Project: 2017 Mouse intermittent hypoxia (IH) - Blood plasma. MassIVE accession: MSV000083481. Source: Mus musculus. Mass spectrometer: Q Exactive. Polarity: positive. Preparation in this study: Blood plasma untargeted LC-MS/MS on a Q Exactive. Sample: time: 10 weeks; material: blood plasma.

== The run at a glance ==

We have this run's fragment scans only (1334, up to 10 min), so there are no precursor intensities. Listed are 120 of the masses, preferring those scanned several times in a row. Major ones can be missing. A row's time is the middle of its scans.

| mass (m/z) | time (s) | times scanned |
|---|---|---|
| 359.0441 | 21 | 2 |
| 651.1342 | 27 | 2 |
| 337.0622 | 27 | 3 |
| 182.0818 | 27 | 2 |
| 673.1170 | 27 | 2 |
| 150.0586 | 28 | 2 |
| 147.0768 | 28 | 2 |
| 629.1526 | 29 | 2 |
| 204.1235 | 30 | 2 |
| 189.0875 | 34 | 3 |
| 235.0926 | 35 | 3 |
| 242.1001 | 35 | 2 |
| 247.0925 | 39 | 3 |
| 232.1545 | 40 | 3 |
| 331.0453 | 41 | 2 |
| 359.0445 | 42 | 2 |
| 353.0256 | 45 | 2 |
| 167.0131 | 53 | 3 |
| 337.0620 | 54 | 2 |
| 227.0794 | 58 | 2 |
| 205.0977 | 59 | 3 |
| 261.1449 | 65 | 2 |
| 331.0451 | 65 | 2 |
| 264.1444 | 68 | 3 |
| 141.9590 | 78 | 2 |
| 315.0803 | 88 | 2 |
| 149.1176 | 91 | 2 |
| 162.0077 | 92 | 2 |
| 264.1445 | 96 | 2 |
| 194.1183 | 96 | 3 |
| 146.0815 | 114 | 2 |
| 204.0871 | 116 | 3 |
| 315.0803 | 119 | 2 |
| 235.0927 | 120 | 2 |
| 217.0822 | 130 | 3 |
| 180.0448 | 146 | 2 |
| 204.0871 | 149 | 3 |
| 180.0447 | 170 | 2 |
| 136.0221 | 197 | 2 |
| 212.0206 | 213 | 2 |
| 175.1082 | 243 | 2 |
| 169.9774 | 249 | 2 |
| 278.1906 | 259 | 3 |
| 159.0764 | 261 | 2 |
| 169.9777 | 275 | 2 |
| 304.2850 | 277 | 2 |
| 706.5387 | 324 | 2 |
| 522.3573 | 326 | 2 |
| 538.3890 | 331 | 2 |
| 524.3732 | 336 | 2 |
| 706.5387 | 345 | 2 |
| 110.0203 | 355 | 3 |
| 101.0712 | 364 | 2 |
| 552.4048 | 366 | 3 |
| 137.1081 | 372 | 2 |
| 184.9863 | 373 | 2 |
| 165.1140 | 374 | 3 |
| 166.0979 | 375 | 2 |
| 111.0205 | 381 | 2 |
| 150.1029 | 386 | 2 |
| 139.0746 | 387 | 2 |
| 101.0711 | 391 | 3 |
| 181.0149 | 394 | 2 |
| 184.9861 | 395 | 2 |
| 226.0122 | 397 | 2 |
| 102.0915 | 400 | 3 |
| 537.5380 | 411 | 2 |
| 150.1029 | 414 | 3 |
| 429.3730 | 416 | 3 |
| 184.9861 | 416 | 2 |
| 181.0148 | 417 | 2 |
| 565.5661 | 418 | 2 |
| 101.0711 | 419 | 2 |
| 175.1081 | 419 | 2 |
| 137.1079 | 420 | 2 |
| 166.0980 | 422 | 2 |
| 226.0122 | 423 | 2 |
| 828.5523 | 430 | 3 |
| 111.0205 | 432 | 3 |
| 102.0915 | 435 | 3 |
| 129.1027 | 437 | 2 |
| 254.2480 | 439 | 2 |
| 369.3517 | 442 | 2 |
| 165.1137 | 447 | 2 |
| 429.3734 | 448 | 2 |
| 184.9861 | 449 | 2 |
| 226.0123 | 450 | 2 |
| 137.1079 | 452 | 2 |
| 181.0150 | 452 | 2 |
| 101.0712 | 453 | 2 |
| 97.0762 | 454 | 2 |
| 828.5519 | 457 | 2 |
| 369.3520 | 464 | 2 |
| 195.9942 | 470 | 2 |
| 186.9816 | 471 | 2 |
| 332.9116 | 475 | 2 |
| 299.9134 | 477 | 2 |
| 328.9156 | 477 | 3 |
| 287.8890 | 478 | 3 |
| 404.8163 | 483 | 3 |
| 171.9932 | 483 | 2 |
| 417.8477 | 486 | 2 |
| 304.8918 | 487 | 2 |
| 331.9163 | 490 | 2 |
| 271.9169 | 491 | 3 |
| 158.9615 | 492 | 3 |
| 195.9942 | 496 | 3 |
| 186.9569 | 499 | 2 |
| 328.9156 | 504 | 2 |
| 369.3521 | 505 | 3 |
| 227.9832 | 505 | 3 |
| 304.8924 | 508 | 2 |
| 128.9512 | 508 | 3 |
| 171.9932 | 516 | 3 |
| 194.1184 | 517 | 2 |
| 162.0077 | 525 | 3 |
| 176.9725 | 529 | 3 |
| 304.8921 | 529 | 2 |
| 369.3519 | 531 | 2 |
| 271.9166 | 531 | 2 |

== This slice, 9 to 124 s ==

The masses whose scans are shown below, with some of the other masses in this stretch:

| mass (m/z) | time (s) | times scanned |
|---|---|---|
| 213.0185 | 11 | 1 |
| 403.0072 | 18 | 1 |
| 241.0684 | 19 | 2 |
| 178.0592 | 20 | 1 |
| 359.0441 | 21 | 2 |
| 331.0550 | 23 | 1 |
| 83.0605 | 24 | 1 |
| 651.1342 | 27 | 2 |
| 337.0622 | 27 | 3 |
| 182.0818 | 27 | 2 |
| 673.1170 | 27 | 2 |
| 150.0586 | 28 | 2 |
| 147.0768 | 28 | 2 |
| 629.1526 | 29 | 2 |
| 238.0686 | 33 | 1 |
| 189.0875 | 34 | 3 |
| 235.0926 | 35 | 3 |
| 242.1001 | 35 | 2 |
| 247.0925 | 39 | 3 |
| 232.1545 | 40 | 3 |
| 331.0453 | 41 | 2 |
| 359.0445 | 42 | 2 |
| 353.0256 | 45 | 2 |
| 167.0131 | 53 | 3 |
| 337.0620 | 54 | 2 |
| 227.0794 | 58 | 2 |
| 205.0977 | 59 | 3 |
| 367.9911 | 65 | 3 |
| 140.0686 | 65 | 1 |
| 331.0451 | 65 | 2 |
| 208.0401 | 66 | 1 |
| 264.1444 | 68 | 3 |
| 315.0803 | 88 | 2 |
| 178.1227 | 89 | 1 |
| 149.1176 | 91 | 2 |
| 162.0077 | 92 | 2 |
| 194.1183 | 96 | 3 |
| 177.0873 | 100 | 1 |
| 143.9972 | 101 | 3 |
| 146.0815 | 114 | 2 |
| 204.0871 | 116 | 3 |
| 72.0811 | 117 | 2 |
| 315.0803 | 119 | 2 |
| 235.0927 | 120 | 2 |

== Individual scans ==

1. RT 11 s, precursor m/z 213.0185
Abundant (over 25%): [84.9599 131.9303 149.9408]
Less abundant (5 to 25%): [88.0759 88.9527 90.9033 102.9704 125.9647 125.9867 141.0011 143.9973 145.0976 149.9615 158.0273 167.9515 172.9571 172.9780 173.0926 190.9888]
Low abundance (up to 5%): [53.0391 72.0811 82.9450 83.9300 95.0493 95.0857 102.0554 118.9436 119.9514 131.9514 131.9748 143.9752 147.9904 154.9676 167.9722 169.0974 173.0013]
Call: Likely inorganic or metal-containing ion. (p = 0.80)

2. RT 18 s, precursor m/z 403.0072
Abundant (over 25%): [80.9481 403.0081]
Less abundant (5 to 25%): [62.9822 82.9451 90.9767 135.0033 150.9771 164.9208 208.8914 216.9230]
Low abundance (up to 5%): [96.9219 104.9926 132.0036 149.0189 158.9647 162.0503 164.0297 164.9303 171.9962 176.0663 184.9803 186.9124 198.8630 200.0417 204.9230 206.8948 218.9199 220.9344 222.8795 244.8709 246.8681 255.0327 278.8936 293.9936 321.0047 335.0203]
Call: Likely inorganic or metal-containing ion. (p = 0.80)

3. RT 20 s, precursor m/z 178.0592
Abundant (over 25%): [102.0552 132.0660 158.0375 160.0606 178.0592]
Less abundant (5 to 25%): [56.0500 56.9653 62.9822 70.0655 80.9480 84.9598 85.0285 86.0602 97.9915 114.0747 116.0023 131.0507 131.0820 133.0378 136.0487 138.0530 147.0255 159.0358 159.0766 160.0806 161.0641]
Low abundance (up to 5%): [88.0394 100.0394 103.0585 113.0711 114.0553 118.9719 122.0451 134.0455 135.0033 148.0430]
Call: Ion formula C6H9N3NaO2+; adduct and structure open. This ion alone may not settle the call.

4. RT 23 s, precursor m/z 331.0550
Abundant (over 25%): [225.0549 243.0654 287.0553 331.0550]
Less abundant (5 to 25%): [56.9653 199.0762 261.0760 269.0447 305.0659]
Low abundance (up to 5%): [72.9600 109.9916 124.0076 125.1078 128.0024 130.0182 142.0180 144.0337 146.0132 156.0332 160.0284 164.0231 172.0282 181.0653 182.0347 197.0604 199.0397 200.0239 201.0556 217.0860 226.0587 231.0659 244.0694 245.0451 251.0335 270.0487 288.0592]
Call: Tentative formulas, best first: C9H12N6O6P+ 0.08. Low-mass fragments fit 125.1078 C7H13N2+.

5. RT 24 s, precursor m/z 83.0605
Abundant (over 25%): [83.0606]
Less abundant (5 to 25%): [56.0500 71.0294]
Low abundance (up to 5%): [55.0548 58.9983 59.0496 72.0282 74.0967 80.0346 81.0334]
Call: Ion formula C4H7N2+; adduct and structure open. This scan alone may not settle the call.

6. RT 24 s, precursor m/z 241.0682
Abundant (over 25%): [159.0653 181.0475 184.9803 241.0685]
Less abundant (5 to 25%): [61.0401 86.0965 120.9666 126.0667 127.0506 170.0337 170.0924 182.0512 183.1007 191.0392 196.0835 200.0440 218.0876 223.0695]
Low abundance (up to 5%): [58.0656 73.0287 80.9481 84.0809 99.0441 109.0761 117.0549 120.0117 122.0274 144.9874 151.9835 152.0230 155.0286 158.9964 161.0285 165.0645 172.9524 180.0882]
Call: [M+Na]+ of C9H14O6; best candidate, uncertain: triacetin, CC(=O)OCC(COC(C)=O)OC(C)=O. (p = 0.65). Likely class: Glycerolipids.
Chance of each structure for C9H14O6 [M+Na]+: triacetin, CC(=O)OCC(COC(C)=O)OC(C)=O (0.65) | 1,1-diacetyloxypropan-2-yl acetate, CC(=O)OC(C)C(OC(C)=O)OC(C)=O (0.08) | not listed (0.27)
Annotated peaks: 241.0685 C9H14NaO6+ (precursor) | 181.0475 C7H10NaO4+ (loss of C2H4O2) | 159.0653 C7H11O4+ (loss of C2H3NaO2) | 117.0549 C5H9O3+ | 73.0287 C3H5O2+

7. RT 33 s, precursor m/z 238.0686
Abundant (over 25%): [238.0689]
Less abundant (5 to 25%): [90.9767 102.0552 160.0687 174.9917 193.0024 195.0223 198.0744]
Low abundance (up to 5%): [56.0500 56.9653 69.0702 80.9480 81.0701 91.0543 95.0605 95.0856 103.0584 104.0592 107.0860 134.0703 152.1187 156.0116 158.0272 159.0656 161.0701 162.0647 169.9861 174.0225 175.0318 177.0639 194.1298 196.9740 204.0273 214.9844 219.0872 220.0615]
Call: Best ion formula, uncertain: C9H13NNaO5+. This ion alone may not settle the call.

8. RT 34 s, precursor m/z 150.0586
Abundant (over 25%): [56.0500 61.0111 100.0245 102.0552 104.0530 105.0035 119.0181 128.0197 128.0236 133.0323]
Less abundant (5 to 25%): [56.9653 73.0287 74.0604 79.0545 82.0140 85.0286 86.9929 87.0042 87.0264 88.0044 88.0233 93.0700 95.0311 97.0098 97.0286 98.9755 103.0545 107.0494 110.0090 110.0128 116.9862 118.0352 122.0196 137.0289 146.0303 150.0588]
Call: Likely Methionine, CSCCC(N)C(=O)O (C5H11NO2S, [M+H]+). Some main peaks are unassigned, so the spectrum may be mixed.

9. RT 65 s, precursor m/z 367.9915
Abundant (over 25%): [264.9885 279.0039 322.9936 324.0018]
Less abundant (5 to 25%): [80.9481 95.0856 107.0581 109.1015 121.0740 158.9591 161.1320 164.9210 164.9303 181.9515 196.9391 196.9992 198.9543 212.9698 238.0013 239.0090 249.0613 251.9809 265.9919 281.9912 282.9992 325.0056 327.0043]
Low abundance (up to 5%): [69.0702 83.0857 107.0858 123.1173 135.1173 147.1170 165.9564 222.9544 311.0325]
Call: Probably not a sample metabolite as such: iron adduct ion, FeC9H14NO11+. This scan alone may not settle the call. (p = 0.77)

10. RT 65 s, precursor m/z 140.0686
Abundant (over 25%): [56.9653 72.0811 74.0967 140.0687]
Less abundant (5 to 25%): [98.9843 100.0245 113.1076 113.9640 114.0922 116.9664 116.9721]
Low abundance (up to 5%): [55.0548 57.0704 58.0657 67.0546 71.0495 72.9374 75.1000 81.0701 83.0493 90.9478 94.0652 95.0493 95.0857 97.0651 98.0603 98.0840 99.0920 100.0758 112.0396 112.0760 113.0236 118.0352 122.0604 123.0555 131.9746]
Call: Best ion formula, uncertain: C5H11NNaO2+. This ion alone may not settle the call.

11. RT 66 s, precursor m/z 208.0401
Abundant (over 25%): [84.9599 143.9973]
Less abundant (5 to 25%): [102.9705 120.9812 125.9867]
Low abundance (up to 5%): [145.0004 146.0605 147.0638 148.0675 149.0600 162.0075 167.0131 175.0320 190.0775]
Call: Probably not a sample metabolite as such: calcium adduct ion, CaC7H10N3O2+. (p = 0.80)

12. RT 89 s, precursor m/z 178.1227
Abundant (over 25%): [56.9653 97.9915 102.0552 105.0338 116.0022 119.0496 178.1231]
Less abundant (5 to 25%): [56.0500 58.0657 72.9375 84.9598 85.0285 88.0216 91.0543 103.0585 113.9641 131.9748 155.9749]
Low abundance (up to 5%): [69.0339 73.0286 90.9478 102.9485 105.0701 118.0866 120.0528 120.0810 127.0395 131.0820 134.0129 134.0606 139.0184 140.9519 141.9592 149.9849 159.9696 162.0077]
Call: Best ion formula, uncertain: C11H16NO+. This spectrum alone may not be enough to confirm it. Some main peaks are unassigned, so the spectrum may be mixed.

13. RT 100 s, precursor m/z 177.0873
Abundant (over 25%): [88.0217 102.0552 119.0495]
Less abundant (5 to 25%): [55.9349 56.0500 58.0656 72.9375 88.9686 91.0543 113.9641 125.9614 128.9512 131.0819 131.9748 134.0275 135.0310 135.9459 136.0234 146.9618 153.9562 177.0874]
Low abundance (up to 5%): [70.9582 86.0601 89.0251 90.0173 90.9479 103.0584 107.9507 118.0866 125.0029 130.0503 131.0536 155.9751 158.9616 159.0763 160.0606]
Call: Ion C6H13N2O4+, likely [M+H]+ of C6H12N2O4; structure open. Some main peaks are unassigned, so the spectrum may be mixed.

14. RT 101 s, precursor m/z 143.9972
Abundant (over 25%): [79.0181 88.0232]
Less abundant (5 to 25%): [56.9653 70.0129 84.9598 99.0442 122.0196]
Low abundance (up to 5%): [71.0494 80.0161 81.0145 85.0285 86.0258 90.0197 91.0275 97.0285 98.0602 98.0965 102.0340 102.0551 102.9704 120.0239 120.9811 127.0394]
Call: Low-mass fragments fit 79.0181 C5H3O+.

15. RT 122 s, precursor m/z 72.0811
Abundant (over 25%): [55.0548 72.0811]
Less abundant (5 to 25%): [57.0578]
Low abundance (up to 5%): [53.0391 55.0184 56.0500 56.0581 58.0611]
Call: Best ion formula, uncertain: C4H10N+. (p = 0.87).
Annotated peaks: 72.0811 C4H10N+ (precursor) | 56.0500 C3H6N+ (loss of CH4) | 55.0548 C4H7+ (loss of NH3)

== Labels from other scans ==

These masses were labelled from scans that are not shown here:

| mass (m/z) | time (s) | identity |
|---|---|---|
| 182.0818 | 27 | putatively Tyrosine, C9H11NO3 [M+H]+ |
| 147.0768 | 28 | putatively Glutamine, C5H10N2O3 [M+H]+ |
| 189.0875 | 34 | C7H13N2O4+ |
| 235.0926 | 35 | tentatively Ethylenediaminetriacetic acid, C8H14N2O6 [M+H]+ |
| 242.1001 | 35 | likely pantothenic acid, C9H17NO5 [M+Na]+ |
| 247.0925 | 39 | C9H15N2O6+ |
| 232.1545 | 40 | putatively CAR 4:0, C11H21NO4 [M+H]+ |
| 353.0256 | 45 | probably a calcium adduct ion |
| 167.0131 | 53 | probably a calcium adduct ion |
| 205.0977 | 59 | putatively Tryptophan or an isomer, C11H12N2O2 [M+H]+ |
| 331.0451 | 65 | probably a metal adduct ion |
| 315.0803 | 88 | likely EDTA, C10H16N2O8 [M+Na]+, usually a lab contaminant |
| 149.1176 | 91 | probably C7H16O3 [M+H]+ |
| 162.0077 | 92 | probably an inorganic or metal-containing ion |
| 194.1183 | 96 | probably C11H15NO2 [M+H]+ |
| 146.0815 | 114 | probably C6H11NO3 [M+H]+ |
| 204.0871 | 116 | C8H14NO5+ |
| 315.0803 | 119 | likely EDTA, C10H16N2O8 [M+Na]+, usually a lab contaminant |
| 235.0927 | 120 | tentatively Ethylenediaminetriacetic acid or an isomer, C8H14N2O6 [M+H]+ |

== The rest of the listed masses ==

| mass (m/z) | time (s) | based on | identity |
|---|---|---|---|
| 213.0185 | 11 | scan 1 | probably an inorganic or metal-containing ion |
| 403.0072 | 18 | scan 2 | probably an inorganic or metal-containing ion |
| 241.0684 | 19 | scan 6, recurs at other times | tentatively triacetin, C9H14O6 [M+Na]+ (perhaps background, or a peak's tail) |
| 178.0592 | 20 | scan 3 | probably C6H9N3NaO2+ |
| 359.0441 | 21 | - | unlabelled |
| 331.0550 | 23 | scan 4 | unlabelled |
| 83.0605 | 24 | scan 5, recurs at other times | probably C4H7N2+ (perhaps background, or a peak's tail) |
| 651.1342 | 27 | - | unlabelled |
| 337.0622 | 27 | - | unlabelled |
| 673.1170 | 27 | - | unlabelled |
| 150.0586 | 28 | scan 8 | likely Methionine, C5H11NO2S [M+H]+ (the spectrum may be mixed) |
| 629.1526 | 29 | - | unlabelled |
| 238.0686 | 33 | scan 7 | tentatively C9H13NNaO5+ |
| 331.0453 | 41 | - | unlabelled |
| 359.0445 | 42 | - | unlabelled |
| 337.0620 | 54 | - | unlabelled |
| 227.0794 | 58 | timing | probably [M+Na]+ of the molecule that gives 205.0977 (putatively Tryptophan or an isomer) |
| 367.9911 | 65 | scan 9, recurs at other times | probably an iron adduct ion (perhaps background, or a peak's tail) |
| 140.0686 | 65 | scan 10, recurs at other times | tentatively C5H11NNaO2+ (perhaps background, or a peak's tail) |
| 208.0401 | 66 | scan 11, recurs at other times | probably a calcium adduct ion (perhaps background, or a peak's tail) |
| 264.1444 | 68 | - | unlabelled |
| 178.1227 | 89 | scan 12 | tentatively C11H16NO+ (the spectrum may be mixed) |
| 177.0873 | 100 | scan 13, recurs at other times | probably C6H12N2O4 [M+H]+ (the spectrum may be mixed) (perhaps background, or a peak's tail) |
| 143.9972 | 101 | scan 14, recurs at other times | unlabelled (perhaps background, or a peak's tail) |
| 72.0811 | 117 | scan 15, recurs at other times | tentatively C4H10N+ (perhaps background, or a peak's tail) |

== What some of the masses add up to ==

- At 59 s, 2 masses probably come from one molecule, putatively Tryptophan or an isomer (C11H12N2O2): 205.0977 [M+H]+ and 227.0794 [M+Na]+.